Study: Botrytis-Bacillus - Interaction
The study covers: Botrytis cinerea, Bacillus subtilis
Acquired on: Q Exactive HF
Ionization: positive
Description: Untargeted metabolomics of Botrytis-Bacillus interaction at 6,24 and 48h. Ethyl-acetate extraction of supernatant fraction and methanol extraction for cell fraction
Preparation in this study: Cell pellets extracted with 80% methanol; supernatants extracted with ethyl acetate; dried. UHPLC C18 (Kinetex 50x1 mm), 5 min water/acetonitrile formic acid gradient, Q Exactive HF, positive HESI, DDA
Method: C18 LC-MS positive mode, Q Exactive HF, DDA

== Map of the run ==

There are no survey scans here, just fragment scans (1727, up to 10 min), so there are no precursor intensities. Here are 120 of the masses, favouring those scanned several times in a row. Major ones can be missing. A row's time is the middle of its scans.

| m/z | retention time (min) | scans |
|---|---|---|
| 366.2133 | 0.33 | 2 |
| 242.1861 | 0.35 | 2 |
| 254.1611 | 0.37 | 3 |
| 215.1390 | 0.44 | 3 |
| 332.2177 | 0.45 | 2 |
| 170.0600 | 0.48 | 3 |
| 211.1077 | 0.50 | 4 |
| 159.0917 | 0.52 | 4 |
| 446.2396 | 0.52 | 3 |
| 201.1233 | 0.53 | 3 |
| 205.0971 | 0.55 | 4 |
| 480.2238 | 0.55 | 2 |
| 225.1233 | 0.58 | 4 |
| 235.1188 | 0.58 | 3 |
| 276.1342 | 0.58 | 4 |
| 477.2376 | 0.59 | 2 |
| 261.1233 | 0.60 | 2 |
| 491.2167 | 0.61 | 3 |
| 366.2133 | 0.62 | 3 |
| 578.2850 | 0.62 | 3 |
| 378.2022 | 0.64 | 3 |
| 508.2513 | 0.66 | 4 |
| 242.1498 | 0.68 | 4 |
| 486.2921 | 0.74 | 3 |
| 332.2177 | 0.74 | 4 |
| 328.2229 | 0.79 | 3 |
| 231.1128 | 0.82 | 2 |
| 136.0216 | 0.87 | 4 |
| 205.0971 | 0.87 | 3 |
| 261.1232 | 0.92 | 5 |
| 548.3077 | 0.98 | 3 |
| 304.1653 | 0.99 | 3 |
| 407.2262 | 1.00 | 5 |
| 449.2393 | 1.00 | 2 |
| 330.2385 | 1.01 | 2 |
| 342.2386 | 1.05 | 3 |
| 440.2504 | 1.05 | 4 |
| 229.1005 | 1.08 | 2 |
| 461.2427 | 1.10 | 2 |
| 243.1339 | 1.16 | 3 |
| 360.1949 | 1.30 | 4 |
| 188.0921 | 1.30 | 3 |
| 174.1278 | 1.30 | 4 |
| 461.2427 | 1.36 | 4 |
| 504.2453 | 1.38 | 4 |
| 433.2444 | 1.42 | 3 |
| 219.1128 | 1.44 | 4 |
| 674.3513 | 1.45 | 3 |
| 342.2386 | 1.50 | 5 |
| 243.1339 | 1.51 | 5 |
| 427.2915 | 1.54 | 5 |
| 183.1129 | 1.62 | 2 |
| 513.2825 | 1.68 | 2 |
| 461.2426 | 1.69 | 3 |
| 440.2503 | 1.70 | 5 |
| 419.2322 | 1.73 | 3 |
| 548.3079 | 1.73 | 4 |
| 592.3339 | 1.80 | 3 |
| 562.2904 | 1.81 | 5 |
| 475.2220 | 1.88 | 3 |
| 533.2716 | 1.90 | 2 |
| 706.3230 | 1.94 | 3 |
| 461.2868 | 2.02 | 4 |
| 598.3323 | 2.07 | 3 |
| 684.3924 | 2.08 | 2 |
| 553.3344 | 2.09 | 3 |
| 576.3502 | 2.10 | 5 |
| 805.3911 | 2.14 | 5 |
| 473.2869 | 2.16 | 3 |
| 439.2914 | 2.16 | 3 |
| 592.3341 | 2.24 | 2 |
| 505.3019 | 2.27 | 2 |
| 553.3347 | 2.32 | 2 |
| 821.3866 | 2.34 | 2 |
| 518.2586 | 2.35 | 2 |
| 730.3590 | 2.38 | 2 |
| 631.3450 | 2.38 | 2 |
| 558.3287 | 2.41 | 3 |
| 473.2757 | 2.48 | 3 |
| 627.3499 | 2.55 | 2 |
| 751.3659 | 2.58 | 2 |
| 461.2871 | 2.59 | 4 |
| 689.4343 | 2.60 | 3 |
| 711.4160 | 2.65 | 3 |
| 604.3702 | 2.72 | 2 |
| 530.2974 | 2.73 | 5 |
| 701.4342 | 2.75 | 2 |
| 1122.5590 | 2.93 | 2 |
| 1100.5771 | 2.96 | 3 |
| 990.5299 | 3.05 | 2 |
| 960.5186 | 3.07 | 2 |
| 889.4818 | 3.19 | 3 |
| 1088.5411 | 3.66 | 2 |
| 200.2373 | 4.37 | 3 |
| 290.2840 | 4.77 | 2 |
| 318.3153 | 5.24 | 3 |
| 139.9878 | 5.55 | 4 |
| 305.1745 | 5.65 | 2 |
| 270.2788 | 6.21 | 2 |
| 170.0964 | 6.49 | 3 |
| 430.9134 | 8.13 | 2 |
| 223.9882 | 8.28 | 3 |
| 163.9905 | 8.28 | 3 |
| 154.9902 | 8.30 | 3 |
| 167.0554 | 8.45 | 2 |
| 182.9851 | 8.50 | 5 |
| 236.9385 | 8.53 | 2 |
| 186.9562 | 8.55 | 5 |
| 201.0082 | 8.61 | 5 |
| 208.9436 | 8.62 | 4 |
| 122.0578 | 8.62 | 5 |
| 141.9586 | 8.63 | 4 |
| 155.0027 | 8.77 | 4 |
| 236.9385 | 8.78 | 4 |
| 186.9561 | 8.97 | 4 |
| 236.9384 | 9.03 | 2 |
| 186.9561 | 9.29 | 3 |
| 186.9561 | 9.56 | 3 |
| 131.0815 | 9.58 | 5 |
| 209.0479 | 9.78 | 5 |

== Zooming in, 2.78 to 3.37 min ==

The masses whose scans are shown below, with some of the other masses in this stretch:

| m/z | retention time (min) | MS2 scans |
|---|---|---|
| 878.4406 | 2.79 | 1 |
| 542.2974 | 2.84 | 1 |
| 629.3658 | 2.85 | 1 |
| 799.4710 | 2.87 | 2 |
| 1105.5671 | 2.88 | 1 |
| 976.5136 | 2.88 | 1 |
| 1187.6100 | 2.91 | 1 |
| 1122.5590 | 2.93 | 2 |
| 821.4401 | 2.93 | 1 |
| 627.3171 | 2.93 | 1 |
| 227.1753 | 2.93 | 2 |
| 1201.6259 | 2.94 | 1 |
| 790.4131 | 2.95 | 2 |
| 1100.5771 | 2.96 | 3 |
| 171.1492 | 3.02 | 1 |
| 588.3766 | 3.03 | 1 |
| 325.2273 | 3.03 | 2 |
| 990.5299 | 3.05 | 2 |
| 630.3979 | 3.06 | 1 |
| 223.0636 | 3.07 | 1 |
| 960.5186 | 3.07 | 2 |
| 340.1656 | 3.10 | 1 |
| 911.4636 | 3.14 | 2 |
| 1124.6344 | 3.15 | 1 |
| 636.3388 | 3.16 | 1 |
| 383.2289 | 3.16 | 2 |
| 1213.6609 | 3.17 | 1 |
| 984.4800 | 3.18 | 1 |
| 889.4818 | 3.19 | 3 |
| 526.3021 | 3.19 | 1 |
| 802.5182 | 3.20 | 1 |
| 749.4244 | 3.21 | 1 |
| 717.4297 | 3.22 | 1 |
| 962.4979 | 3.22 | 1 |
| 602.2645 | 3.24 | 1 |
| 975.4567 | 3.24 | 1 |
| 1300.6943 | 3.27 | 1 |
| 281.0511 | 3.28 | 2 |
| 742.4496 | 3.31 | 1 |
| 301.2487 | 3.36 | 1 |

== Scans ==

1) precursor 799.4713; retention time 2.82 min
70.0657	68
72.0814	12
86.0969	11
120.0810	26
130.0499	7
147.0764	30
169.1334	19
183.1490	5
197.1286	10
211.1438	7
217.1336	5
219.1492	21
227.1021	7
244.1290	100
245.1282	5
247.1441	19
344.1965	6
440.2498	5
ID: C40H63N8O9+; most likely C40H62N8O9 as [M+H]+. No structure assigned. Confidence 0.70.
Peak assignments: m/z 70.0657 C4H8N+; m/z 72.0814 C4H10N+; m/z 86.0969 C5H12N+; m/z 120.0810 C8H10N+; m/z 130.0499 C5H8NO3+; m/z 147.0764 C5H11N2O3+; m/z 169.1334 C9H17N2O+; m/z 183.1490 C10H19N2O+; m/z 197.1286 C10H17N2O2+; m/z 211.1438 C11H19N2O2+; m/z 217.1336 C13H17N2O+; m/z 219.1492 C13H19N2O+; m/z 244.1290 C10H18N3O4+; m/z 245.1282 C14H17N2O2+; m/z 247.1441 C14H19N2O2+

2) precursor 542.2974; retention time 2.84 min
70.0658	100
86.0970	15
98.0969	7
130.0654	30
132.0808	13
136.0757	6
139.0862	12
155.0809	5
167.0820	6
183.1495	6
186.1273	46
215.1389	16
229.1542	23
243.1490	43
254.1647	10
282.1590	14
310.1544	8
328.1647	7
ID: Fragments with one fitting formula: 167.0820 C8H11N2O2+, 136.0757 C8H10NO+, 132.0808 C9H10N+, 130.0654 C9H8N+, 98.0969 C6H12N+, 86.0970 C5H12N+, 70.0658 C4H8N+. Commonly read as 130.0654 (indole methylene), 86.0970 (leucine or isoleucine immonium), 70.0658 (proline immonium), though other structures fit.

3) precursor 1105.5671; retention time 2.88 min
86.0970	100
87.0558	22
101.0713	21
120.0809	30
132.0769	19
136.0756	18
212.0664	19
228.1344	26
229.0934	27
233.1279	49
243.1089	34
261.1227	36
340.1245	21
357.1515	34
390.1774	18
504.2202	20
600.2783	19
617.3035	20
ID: C53H77N12O14+; most likely C53H76N12O14 as [M+H]+. No structure assigned. This scan alone may not settle the call. Confidence 0.73.
Peak assignments: m/z 86.0970 C5H12N+; m/z 87.0558 C3H7N2O+; m/z 101.0713 C4H9N2O+; m/z 120.0809 C8H10N+; m/z 132.0769 C4H10N3O2+; m/z 136.0756 C8H10NO+; m/z 212.0664 C8H10N3O4+; m/z 228.1344 C10H18N3O3+; m/z 229.0934 C8H13N4O4+; m/z 233.1279 C11H15N5O+•; m/z 261.1227 C12H15N5O2+•; m/z 340.1245 C12H22NO10+

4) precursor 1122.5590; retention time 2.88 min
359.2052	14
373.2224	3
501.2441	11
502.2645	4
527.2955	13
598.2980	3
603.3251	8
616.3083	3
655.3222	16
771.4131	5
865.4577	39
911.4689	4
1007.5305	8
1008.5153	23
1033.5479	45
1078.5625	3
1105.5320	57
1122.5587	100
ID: C55H77N11NaO13+; most likely C55H77N11O13 as [M+Na]+. No structure assigned. Confidence 0.90. Class: Carboxylic acids and derivatives. This ion alone may not settle the call.
Peak assignments: m/z 1105.5320 C55H74N10NaO13+ (loss of NH3); m/z 1122.5587 C55H77N11NaO13+ precursor

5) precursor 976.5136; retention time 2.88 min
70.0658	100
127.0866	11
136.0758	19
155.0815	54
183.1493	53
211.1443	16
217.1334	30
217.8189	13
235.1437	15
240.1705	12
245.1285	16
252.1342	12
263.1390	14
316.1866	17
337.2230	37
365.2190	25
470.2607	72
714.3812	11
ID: Ion formula probably C49H70N9O12+. Confidence 0.59.
Peak assignments: m/z 70.0658 C4H8N+; m/z 127.0866 C6H11N2O+; m/z 136.0758 C8H10NO+; m/z 155.0815 C7H11N2O2+; m/z 183.1493 C10H19N2O+; m/z 211.1443 C11H19N2O2+; m/z 217.1334 C13H17N2O+; m/z 235.1437 C13H19N2O2+; m/z 240.1705 C12H22N3O2+; m/z 245.1285 C14H17N2O2+; m/z 252.1342 C12H18N3O3+; m/z 263.1390 C14H19N2O3+; m/z 316.1866 C14H26N3O5+; m/z 337.2230 C16H33O7+; m/z 365.2190 C18H29N4O4+

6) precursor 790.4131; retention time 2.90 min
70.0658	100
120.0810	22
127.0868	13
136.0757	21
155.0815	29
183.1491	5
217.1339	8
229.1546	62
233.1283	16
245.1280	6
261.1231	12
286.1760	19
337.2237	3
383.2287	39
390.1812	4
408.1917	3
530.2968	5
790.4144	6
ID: Tentatively CCC(C)C(NC(=O)C1CCCN1C(=O)CNC(=O)C1CCCN1C(=O)C(Cc1ccccc1)NC(=O)C1CCCN1C(=O)C(N)Cc1ccc(O)cc1)C(=O)O or a related isomer (C41H55N7O9, [M+H]+). Confidence 0.70.
Peak assignments: m/z 70.0658 C4H8N+; m/z 120.0810 C8H10N+; m/z 127.0868 C6H11N2O+; m/z 136.0757 C8H10NO+; m/z 155.0815 C7H11N2O2+; m/z 183.1491 C10H19N2O+; m/z 217.1339 C13H17N2O+; m/z 229.1546 C11H21N2O3+; m/z 233.1283 C13H17N2O2+; m/z 261.1231 C14H17N2O3+; m/z 286.1760 C13H24N3O4+; m/z 790.4144 C41H56N7O9+ precursor

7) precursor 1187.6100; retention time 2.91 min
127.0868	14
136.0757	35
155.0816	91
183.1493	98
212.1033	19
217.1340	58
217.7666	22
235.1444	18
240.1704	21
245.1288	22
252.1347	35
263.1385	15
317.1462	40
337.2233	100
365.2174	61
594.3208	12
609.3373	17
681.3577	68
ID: C58H83N12O15+; most likely C58H82N12O15 as [M+H]+. No structure assigned. Confidence 0.79.
Peak assignments: m/z 127.0868 C6H11N2O+; m/z 136.0757 C8H10NO+; m/z 155.0816 C7H11N2O2+; m/z 183.1493 C10H19N2O+; m/z 212.1033 C9H14N3O3+; m/z 217.1340 C13H17N2O+; m/z 235.1444 C13H19N2O2+; m/z 240.1704 C12H22N3O2+; m/z 245.1288 C14H17N2O2+; m/z 252.1347 C12H18N3O3+; m/z 263.1385 C12H17N5O2+•; m/z 317.1462 C12H21N4O6+

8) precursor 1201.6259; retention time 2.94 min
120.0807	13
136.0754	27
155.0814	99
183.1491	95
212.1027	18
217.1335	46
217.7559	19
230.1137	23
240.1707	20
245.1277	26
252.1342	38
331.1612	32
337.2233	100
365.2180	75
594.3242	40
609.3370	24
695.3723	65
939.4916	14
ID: Tentatively CCC(C)C(NC(=O)C1CCCN1C(=O)CNC(=O)C1CCCN1C(=O)C(Cc1ccccc1)NC(=O)C1CCCN1C(=O)C(N)Cc1ccc(O)cc1)C(=O)N1CCCC1C(=O)NC(CC(N)=O)C(=O)NC(CO)C(=O)NC(CC(C)C)C(=O)O or a related isomer (C59H84N12O15, [M+H]+). Confidence 0.50.
Peak assignments: m/z 120.0807 C8H10N+; m/z 136.0754 C8H10NO+; m/z 155.0814 C7H11N2O2+; m/z 183.1491 C10H19N2O+; m/z 212.1027 C9H14N3O3+; m/z 217.1335 C13H17N2O+; m/z 230.1137 C9H16N3O4+; m/z 240.1707 C12H22N3O2+; m/z 245.1277 C12H15N5O+•; m/z 252.1342 C12H18N3O3+

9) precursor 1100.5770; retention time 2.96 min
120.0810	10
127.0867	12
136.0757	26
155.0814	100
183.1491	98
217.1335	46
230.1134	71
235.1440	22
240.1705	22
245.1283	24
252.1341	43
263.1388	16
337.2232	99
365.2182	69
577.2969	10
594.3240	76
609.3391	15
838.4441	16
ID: Elutes with scan 4, and together they fit one molecule, C55H77N11O13, as [M+Na]+ there and [M+H]+ here. Tentatively CCC(C)C(NC(=O)C1CCCN1C(=O)CNC(=O)C1CCCN1C(=O)C(Cc1ccccc1)NC(=O)C1CCCN1C(=O)C(Cc1ccc(O)cc1)NC(=O)C(N)C(C)C)C(=O)N1CCCC1C(=O)NC(CC(N)=O)C(=O)O or a related isomer (C55H77N11O13, [M+H]+). Confidence 0.51. Class: Carboxylic acids and derivatives.
Ranked candidates for C55H77N11O13 [M+H]+: CCC(C)C(NC(=O)C1CCCN1C(=O)CNC(=O)C1CCCN1C(=O)C(Cc1ccccc1)NC(=O)C1CCCN1C(=O)C(Cc1ccc(O)cc1)NC(=O)C(N)C(C)C)C(=O)N1CCCC1C(=O)NC(CC(N)=O)C(=O)O 0.20; not listed 0.80
Peak assignments: m/z 120.0810 C8H10N+; m/z 127.0867 C6H11N2O+; m/z 136.0757 C8H10NO+; m/z 155.0814 C7H11N2O2+; m/z 183.1491 C10H19N2O+; m/z 217.1335 C13H17N2O+; m/z 230.1134 C9H16N3O4+; m/z 235.1440 C13H19N2O2+; m/z 240.1705 C12H22N3O2+; m/z 245.1283 C14H17N2O2+; m/z 252.1341 C12H18N3O3+; m/z 263.1388 C14H19N2O3+

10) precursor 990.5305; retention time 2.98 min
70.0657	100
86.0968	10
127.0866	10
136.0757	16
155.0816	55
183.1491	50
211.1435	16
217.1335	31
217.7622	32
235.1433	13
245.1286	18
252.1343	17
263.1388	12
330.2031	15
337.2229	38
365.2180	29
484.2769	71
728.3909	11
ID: C50H72N9O12+; most likely C50H71N9O12 as [M+H]+. No structure assigned. Confidence 0.89. Class: Carboxylic acids and derivatives.
Peak assignments: m/z 70.0657 C4H8N+; m/z 86.0968 C5H12N+; m/z 127.0866 C6H11N2O+; m/z 136.0757 C8H10NO+; m/z 155.0816 C7H11N2O2+; m/z 183.1491 C10H19N2O+; m/z 211.1435 C9H17N5O+•; m/z 217.1335 C13H17N2O+; m/z 235.1433 C11H17N5O+•; m/z 245.1286 C14H17N2O2+; m/z 252.1343 C12H18N3O3+; m/z 263.1388 C14H19N2O3+; m/z 330.2031 C15H28N3O5+; m/z 337.2229 C16H33O7+; m/z 365.2180 C17H33O8+

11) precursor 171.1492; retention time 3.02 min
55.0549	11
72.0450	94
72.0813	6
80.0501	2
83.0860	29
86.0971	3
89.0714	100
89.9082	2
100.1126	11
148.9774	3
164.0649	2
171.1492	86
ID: C9H19N2O+; most likely C9H18N2O as [M+H]+. No structure assigned. Confidence 0.90.
Ranked candidates for C9H18N2O [M+H]+: 3-Cyclohexyl-1,1-dimethylurea, CN(C)C(=O)NC1CCCCC1 0.28; not listed 0.72
Peak assignments: m/z 55.0549 C4H7+; m/z 72.0450 C3H6NO+ (loss of C6H13N); m/z 72.0813 C4H10N+ (loss of C5H9NO); m/z 83.0860 C6H11+ (loss of C3H8N2O); m/z 89.0714 C3H9N2O+ (loss of C6H10); m/z 100.1126 C6H14N+ (loss of C3H5NO); m/z 171.1492 C9H19N2O+ precursor

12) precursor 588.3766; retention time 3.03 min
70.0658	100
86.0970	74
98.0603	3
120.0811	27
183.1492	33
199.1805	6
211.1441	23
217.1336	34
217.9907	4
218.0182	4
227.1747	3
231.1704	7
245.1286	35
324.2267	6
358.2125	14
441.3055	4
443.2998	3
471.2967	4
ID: Tentatively CCC(C)C(NC(=O)C1CCCN1C(=O)C(N)Cc1ccccc1)C(=O)NC(CC(C)C)C(=O)NC(C(=O)O)C(C)C or a related isomer (C31H49N5O6, [M+H]+). Confidence 0.53. Class: Polypeptides.
Peak assignments: m/z 70.0658 C4H8N+; m/z 86.0970 C5H12N+; m/z 120.0811 C8H10N+; m/z 183.1492 C10H19N2O+; m/z 199.1805 C11H23N2O+; m/z 211.1441 C11H19N2O2+; m/z 217.1336 C13H17N2O+; m/z 231.1704 C11H23N2O3+; m/z 245.1286 C14H17N2O2+; m/z 358.2125 C20H28N3O3+; m/z 471.2967 C26H39N4O4+

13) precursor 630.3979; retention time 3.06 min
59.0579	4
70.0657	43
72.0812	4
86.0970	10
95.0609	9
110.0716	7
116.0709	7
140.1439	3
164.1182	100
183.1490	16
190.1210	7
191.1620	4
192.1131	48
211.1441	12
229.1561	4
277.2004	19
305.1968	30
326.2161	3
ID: Ion formula probably C32H52N7O6+. Confidence 0.61.
Peak assignments: m/z 70.0657 C4H8N+; m/z 72.0812 C4H10N+; m/z 86.0970 C5H12N+; m/z 95.0609 C5H7N2+; m/z 110.0716 C5H8N3+; m/z 116.0709 C5H10NO2+; m/z 164.1182 C9H14N3+; m/z 183.1490 C10H19N2O+; m/z 192.1131 C10H14N3O+; m/z 211.1441 C11H19N2O2+; m/z 229.1561 C11H21N2O3+; m/z 305.1968 C15H29O6+

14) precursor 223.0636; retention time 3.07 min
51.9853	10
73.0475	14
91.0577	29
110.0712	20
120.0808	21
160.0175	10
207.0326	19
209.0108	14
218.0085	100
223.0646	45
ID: Likely siloxane background ion. This scan alone may not settle the call. Confidence 0.93.

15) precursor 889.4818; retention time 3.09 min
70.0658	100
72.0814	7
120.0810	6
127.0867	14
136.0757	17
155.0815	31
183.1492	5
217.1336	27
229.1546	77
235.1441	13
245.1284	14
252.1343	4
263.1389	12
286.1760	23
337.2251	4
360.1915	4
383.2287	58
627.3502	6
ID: Tentatively CCC(C)C(NC(=O)C1CCCN1C(=O)CNC(=O)C1CCCN1C(=O)C(Cc1ccccc1)NC(=O)C1CCCN1C(=O)C(Cc1ccc(O)cc1)NC(=O)C(N)C(C)C)C(=O)O or a related isomer (C46H64N8O10, [M+H]+). Confidence 0.52. Class: Carboxylic acids and derivatives.
Ranked candidates for C46H64N8O10 [M+H]+: CCC(C)C(NC(=O)C1CCCN1C(=O)CNC(=O)C1CCCN1C(=O)C(Cc1ccccc1)NC(=O)C1CCCN1C(=O)C(Cc1ccc(O)cc1)NC(=O)C(N)C(C)C)C(=O)O 0.23; CCC(C)C(NC(=O)C1CCCN1C(=O)CNC(=O)C1CCCN1C(=O)C(Cc1ccccc1)NC(=O)C1CCCN1C(=O)C(NC(=O)C(N)Cc1ccc(O)cc1)C(C)C)C(=O)O (in silico) 0.03; not listed 0.74
Peak assignments: m/z 70.0658 C4H8N+; m/z 72.0814 C4H10N+; m/z 120.0810 C8H10N+; m/z 127.0867 C6H11N2O+; m/z 136.0757 C8H10NO+; m/z 155.0815 C7H11N2O2+; m/z 183.1492 C10H19N2O+; m/z 217.1336 C13H17N2O+; m/z 229.1546 C11H21N2O3+; m/z 235.1441 C13H19N2O2+; m/z 245.1284 C14H17N2O2+; m/z 263.1389 C14H19N2O3+; m/z 286.1760 C13H24N3O4+; m/z 627.3502 C32H47N6O7+

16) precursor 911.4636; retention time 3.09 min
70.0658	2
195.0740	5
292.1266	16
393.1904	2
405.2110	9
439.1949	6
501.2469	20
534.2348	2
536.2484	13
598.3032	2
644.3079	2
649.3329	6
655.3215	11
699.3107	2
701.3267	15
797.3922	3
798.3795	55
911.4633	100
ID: Appears at about the same time as scan 15, and the two masses fit one molecule, C46H64N8O10, as [M+H]+ there and [M+Na]+ here. Tentatively CCC(C)C(NC(=O)C1CCCN1C(=O)CNC(=O)C1CCCN1C(=O)C(Cc1ccccc1)NC(=O)C1CCCN1C(=O)C(Cc1ccc(O)cc1)NC(=O)C(N)C(C)C)C(=O)O or a related isomer (C46H64N8O10, [M+Na]+). Confidence 0.55. Class: Carboxylic acids and derivatives.
Peak assignments: m/z 798.3795 C40H53N7NaO9+; m/z 911.4633 C46H64N8NaO10+ precursor

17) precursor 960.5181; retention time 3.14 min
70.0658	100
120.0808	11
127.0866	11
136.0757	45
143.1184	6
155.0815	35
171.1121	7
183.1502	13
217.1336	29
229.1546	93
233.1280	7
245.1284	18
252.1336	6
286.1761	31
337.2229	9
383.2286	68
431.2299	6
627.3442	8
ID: C49H70N9O11+; most likely C49H69N9O11 as [M+H]+. No structure assigned. Confidence 0.78.
Peak assignments: m/z 70.0658 C4H8N+; m/z 120.0808 C8H10N+; m/z 127.0866 C6H11N2O+; m/z 136.0757 C8H10NO+; m/z 143.1184 C7H15N2O+; m/z 155.0815 C7H11N2O2+; m/z 183.1502 C10H19N2O+; m/z 217.1336 C13H17N2O+; m/z 229.1546 C11H21N2O3+; m/z 245.1284 C14H17N2O2+; m/z 286.1761 C13H24N3O4+; m/z 337.2229 C16H33O7+; m/z 627.3442 C38H47N2O6+

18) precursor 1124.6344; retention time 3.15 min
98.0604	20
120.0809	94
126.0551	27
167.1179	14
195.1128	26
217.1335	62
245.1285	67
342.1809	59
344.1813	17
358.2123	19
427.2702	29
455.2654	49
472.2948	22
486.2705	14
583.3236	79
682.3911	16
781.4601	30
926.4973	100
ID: Fragments with one fitting formula: 167.1179 C9H15N2O+, 126.0551 C6H8NO2+, 120.0809 C8H10N+, 98.0604 C5H8NO+. Commonly read as 120.0809 (phenylalanine immonium), though other structures fit.

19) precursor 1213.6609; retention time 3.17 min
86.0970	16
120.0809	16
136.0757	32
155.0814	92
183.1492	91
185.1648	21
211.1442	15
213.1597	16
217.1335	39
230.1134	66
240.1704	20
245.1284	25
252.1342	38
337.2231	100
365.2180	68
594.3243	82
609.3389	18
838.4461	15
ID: Tentatively CCC(C)C(NC(=O)C1CCCN1C(=O)CNC(=O)C1CCCN1C(=O)C(Cc1ccccc1)NC(=O)C1CCCN1C(=O)C(Cc1ccc(O)cc1)NC(=O)C(NC(=O)C(N)CC(C)C)C(C)C)C(=O)N1CCCC1C(=O)NC(CC(N)=O)C(=O)O or a related isomer (C61H88N12O14, [M+H]+). Confidence 0.52.
Ranked candidates for C61H88N12O14 [M+H]+: CCC(C)C(NC(=O)C1CCCN1C(=O)CNC(=O)C1CCCN1C(=O)C(Cc1ccccc1)NC(=O)C1CCCN1C(=O)C(Cc1ccc(O)cc1)NC(=O)C(NC(=O)C(N)CC(C)C)C(C)C)C(=O)N1CCCC1C(=O)NC(CC(N)=O)C(=O)O 0.29; not listed 0.71
Peak assignments: m/z 86.0970 C5H12N+; m/z 120.0809 C8H10N+; m/z 136.0757 C8H10NO+; m/z 155.0814 C7H11N2O2+; m/z 183.1492 C10H19N2O+; m/z 185.1648 C10H21N2O+; m/z 211.1442 C11H19N2O2+; m/z 213.1597 C11H21N2O2+; m/z 217.1335 C13H17N2O+; m/z 230.1134 C9H16N3O4+; m/z 240.1704 C12H22N3O2+; m/z 245.1284 C14H17N2O2+; m/z 252.1342 C12H18N3O3+; m/z 365.2180 C17H33O8+

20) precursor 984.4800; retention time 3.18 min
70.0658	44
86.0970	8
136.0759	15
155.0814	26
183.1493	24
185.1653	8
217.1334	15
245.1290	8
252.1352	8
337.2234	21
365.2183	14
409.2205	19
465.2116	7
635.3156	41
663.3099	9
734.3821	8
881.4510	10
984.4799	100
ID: Ion formula probably C48H67N9NaO12+. Confidence 0.59.
Peak assignments: m/z 70.0658 C4H8N+; m/z 86.0970 C5H12N+; m/z 136.0759 C8H10NO+; m/z 155.0814 C7H11N2O2+; m/z 183.1493 C10H19N2O+; m/z 185.1653 C10H21N2O+; m/z 217.1334 C13H17N2O+; m/z 245.1290 C14H17N2O2+; m/z 252.1352 C12H18N3O3+; m/z 881.4510 C42H64N7NaO12+•; m/z 984.4799 C48H67N9NaO12+ precursor

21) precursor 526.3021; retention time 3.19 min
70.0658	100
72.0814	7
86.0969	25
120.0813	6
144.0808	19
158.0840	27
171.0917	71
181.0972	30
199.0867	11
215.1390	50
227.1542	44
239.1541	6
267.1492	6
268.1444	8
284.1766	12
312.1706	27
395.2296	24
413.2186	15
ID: Ion formula probably C28H40N5O5+. Confidence 0.66.
Ranked candidates for C28H39N5O5 [M+H]+: CC(C)CC1NC(C(=O)NCC(=O)N2CCCC2C(=O)NC(C(=O)O)C(C)C)Cc2c[nH]c3cccc1c23 (in silico) 0.11; not listed 0.89
Peak assignments: m/z 70.0658 C4H8N+; m/z 72.0814 C4H10N+; m/z 86.0969 C5H12N+; m/z 120.0813 C8H10N+; m/z 144.0808 C10H10N+; m/z 158.0840 C10H10N2+•; m/z 171.0917 C11H11N2+; m/z 181.0972 C9H13N2O2+; m/z 199.0867 C12H11N2O+; m/z 215.1390 C10H19N2O3+; m/z 227.1542 C15H19N2+; m/z 239.1541 C16H19N2+; m/z 267.1492 C17H19N2O+; m/z 268.1444 C16H18N3O+; m/z 284.1766 C17H22N3O+; m/z 312.1706 C18H22N3O2+; m/z 395.2296 C19H31N4O5+; m/z 413.2186 C22H29N4O4+

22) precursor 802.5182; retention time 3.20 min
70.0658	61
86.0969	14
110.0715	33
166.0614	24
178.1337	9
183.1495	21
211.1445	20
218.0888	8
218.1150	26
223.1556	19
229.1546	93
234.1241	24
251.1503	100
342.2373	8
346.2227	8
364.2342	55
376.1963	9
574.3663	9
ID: Tentatively CC(C)CC(N)C(=O)NC(Cc1cnc[nH]1)C(=O)NC(CC(C)C)C(=O)N1CCCC1C(=O)NC(CC(C)C)C(=O)N1CCCC1C(=O)NC(CC(C)C)C(=O)O or a related isomer (C40H67N9O8, [M+H]+). Confidence 0.57. Class: Polypeptides.
Peak assignments: m/z 70.0658 C4H8N+; m/z 86.0969 C5H12N+; m/z 110.0715 C5H8N3+; m/z 166.0614 C7H8N3O2+; m/z 178.1337 C10H16N3+; m/z 183.1495 C10H19N2O+; m/z 211.1445 C11H19N2O2+; m/z 218.0888 C6H12N5O4+; m/z 218.1150 C9H12N7+; m/z 223.1556 C11H19N4O+; m/z 229.1546 C11H21N2O3+; m/z 234.1241 C12H16N3O2+; m/z 342.2373 C13H28N9O2+; m/z 346.2227 C17H32NO6+

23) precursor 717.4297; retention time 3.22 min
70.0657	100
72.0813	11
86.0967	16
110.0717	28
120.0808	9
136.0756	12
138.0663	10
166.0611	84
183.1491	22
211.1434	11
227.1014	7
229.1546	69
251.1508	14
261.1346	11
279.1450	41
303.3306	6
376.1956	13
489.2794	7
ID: C35H57N8O8+; most likely C35H56N8O8 as [M+H]+. No structure assigned. Confidence 0.86.
Peak assignments: m/z 70.0657 C4H8N+; m/z 72.0813 C4H10N+; m/z 86.0967 C5H12N+; m/z 110.0717 C5H8N3+; m/z 120.0808 C8H10N+; m/z 136.0756 C8H10NO+; m/z 138.0663 C6H8N3O+; m/z 166.0611 C7H8N3O2+; m/z 183.1491 C10H19N2O+; m/z 211.1434 C9H17N5O+•; m/z 229.1546 C11H21N2O3+; m/z 251.1508 C12H19N4O2+; m/z 376.1956 C13H26N7O6+; m/z 489.2794 C19H37N8O7+

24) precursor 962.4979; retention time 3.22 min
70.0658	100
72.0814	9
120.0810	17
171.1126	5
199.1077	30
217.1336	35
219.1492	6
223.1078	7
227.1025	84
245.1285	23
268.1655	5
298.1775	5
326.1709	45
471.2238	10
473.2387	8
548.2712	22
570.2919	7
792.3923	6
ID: C48H68N9O12+; most likely C48H67N9O12 as [M+H]+. No structure assigned. Confidence 0.89.
Ranked candidates for C48H67N9O12 [M+H]+: CC(NC(=O)C(N)C(C)C)C(=O)N1CCCC1C(=O)NC(Cc1ccccc1)C(=O)N1CCCC1C(=O)NC(CCC(=O)O)C(=O)NC(C(=O)NC(Cc1ccccc1)C(=O)NCC(=O)O)C(C)C (in silico) 0.10; not listed 0.90
Peak assignments: m/z 70.0658 C4H8N+; m/z 72.0814 C4H10N+; m/z 120.0810 C8H10N+; m/z 171.1126 C8H15N2O2+; m/z 199.1077 C9H15N2O3+; m/z 217.1336 C13H17N2O+; m/z 219.1492 C13H19N2O+; m/z 223.1078 C11H15N2O3+; m/z 227.1025 C10H15N2O4+; m/z 245.1285 C14H17N2O2+; m/z 268.1655 C13H22N3O3+; m/z 326.1709 C15H24N3O5+; m/z 473.2387 C23H37O10+

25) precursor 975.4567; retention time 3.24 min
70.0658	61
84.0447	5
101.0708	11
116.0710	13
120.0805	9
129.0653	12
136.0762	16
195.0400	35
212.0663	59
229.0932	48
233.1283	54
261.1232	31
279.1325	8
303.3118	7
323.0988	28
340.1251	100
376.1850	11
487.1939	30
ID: Ion formula probably C47H63N10O13+. Confidence 0.86. Class: Polypeptides.
Peak assignments: m/z 70.0658 C4H8N+; m/z 84.0447 C4H6NO+; m/z 101.0708 C4H9N2O+; m/z 116.0710 C5H10NO2+; m/z 120.0805 C8H10N+; m/z 129.0653 C5H9N2O2+; m/z 136.0762 C8H10NO+; m/z 195.0400 C8H7N2O4+; m/z 212.0663 C8H10N3O4+; m/z 233.1283 C13H17N2O2+; m/z 261.1232 C14H17N2O3+; m/z 279.1325 C10H15N8O2+; m/z 303.3118 C16H39N4O+; m/z 376.1850 C15H22N9O3+

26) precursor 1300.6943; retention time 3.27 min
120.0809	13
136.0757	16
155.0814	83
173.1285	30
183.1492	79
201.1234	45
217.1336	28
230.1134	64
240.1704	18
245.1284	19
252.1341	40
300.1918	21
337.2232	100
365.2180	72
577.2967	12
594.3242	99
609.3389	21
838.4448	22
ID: Ion formula probably C64H94N13O16+. Confidence 0.52.
Peak assignments: m/z 120.0809 C8H10N+; m/z 136.0757 C8H10NO+; m/z 155.0814 C7H11N2O2+; m/z 173.1285 C8H17N2O2+; m/z 183.1492 C10H19N2O+; m/z 201.1234 C9H17N2O3+; m/z 217.1336 C13H17N2O+; m/z 230.1134 C9H16N3O4+; m/z 240.1704 C12H22N3O2+; m/z 245.1284 C14H17N2O2+; m/z 252.1341 C12H18N3O3+; m/z 300.1918 C14H26N3O4+

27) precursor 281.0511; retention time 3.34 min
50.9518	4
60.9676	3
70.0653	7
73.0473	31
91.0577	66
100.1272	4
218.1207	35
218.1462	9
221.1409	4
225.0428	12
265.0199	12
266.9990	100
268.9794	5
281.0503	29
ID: Likely siloxane background ion. Confidence 0.95.

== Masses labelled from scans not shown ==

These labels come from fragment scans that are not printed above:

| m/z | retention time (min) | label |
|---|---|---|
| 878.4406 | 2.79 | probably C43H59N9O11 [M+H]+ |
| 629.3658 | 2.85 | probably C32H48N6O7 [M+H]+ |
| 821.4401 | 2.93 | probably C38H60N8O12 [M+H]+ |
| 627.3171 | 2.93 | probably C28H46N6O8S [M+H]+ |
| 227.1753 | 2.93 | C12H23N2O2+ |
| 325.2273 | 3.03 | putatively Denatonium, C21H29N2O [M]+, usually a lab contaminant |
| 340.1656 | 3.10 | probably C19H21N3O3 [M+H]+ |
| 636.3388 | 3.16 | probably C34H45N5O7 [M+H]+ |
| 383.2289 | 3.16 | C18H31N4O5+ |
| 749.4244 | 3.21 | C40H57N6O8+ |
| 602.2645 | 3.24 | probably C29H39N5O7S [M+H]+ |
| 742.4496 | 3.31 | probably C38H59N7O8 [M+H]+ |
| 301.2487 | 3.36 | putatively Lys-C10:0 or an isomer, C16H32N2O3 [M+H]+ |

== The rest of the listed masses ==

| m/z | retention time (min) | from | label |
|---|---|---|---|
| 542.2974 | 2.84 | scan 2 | not assigned |
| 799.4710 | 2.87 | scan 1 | probably C40H62N8O9 [M+H]+ |
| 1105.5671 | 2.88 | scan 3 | probably C53H76N12O14 [M+H]+ |
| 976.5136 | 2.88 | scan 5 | tentatively C49H70N9O12+ |
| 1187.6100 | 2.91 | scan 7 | probably C58H82N12O15 [M+H]+ |
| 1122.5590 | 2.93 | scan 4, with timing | probably [M+Na]+ of the molecule that gives 1100.5771 (C55H77N11O13) |
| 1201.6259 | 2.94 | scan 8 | tentatively CCC(C)C(NC(=O)C1CCCN1C(=O)CNC(=O)C1CCCN1C(=O)C(Cc1ccccc1)NC(=O)C1CCCN1C(=O)C(N)Cc1ccc(O)cc1)C(=O)N1CCCC1C(=O)NC(CC(N)=O)C(=O)NC(CO)C(=O)NC(CC(C)C)C(=O)O or an isomer, C59H84N12O15 [M+H]+ |
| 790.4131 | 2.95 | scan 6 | tentatively CCC(C)C(NC(=O)C1CCCN1C(=O)CNC(=O)C1CCCN1C(=O)C(Cc1ccccc1)NC(=O)C1CCCN1C(=O)C(N)Cc1ccc(O)cc1)C(=O)O or an isomer, C41H55N7O9 [M+H]+ |
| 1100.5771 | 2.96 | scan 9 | tentatively CCC(C)C(NC(=O)C1CCCN1C(=O)CNC(=O)C1CCCN1C(=O)C(Cc1ccccc1)NC(=O)C1CCCN1C(=O)C(Cc1ccc(O)cc1)NC(=O)C(N)C(C)C)C(=O)N1CCCC1C(=O)NC(CC(N)=O)C(=O)O or an isomer, C55H77N11O13 [M+H]+ |
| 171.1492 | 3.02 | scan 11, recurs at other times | probably C9H18N2O [M+H]+ (perhaps background, or a peak's tail) |
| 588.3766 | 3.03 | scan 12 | tentatively CCC(C)C(NC(=O)C1CCCN1C(=O)C(N)Cc1ccccc1)C(=O)NC(CC(C)C)C(=O)NC(C(=O)O)C(C)C or an isomer, C31H49N5O6 [M+H]+ |
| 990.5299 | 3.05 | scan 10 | probably C50H71N9O12 [M+H]+ |
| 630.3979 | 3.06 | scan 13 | tentatively C32H52N7O6+ |
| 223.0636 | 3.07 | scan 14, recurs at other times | probably a siloxane background ion (perhaps background, or a peak's tail) |
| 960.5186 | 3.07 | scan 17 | probably C49H69N9O11 [M+H]+ |
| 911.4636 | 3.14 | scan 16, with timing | probably [M+Na]+ of the molecule that gives 889.4818 (C46H64N8O10) |
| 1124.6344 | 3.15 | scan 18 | not assigned |
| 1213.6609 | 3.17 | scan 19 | tentatively CCC(C)C(NC(=O)C1CCCN1C(=O)CNC(=O)C1CCCN1C(=O)C(Cc1ccccc1)NC(=O)C1CCCN1C(=O)C(Cc1ccc(O)cc1)NC(=O)C(NC(=O)C(N)CC(C)C)C(C)C)C(=O)N1CCCC1C(=O)NC(CC(N)=O)C(=O)O or an isomer, C61H88N12O14 [M+H]+ |
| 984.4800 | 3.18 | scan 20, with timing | probably [M+Na]+ of the molecule that gives 962.4979 (C48H67N9O12) |
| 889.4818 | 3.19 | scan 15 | tentatively CCC(C)C(NC(=O)C1CCCN1C(=O)CNC(=O)C1CCCN1C(=O)C(Cc1ccccc1)NC(=O)C1CCCN1C(=O)C(Cc1ccc(O)cc1)NC(=O)C(N)C(C)C)C(=O)O or an isomer, C46H64N8O10 [M+H]+ |
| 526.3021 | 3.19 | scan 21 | tentatively C28H40N5O5+ |
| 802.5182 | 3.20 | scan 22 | tentatively CC(C)CC(N)C(=O)NC(Cc1cnc[nH]1)C(=O)NC(CC(C)C)C(=O)N1CCCC1C(=O)NC(CC(C)C)C(=O)N1CCCC1C(=O)NC(CC(C)C)C(=O)O or an isomer, C40H67N9O8 [M+H]+ |
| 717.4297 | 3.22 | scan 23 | probably C35H56N8O8 [M+H]+ |
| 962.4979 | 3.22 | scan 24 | probably C48H67N9O12 [M+H]+ |
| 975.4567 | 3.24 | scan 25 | tentatively C47H63N10O13+ |
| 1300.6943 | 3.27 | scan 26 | tentatively C64H94N13O16+ |
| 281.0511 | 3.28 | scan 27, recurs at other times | probably a siloxane background ion (perhaps background, or a peak's tail) |

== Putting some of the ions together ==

- At 2.96 min, 2 masses probably come from one molecule, tentatively CCC(C)C(NC(=O)C1CCCN1C(=O)CNC(=O)C1CCCN1C(=O)C(Cc1ccccc1)NC(=O)C1CCCN1C(=O)C(Cc1ccc(O)cc1)NC(=O)C(N)C(C)C)C(=O)N1CCCC1C(=O)NC(CC(N)=O)C(=O)O or an isomer (C55H77N11O13): 1100.5771 [M+H]+ and 1122.5590 [M+Na]+.
- At 3.19 min, 2 masses probably come from one molecule, tentatively CCC(C)C(NC(=O)C1CCCN1C(=O)CNC(=O)C1CCCN1C(=O)C(Cc1ccccc1)NC(=O)C1CCCN1C(=O)C(Cc1ccc(O)cc1)NC(=O)C(N)C(C)C)C(=O)O or an isomer (C46H64N8O10): 889.4818 [M+H]+ and 911.4636 [M+Na]+.
- At 3.22 min, 2 masses probably come from one molecule, C48H67N9O12: 962.4979 [M+H]+ and 984.4800 [M+Na]+.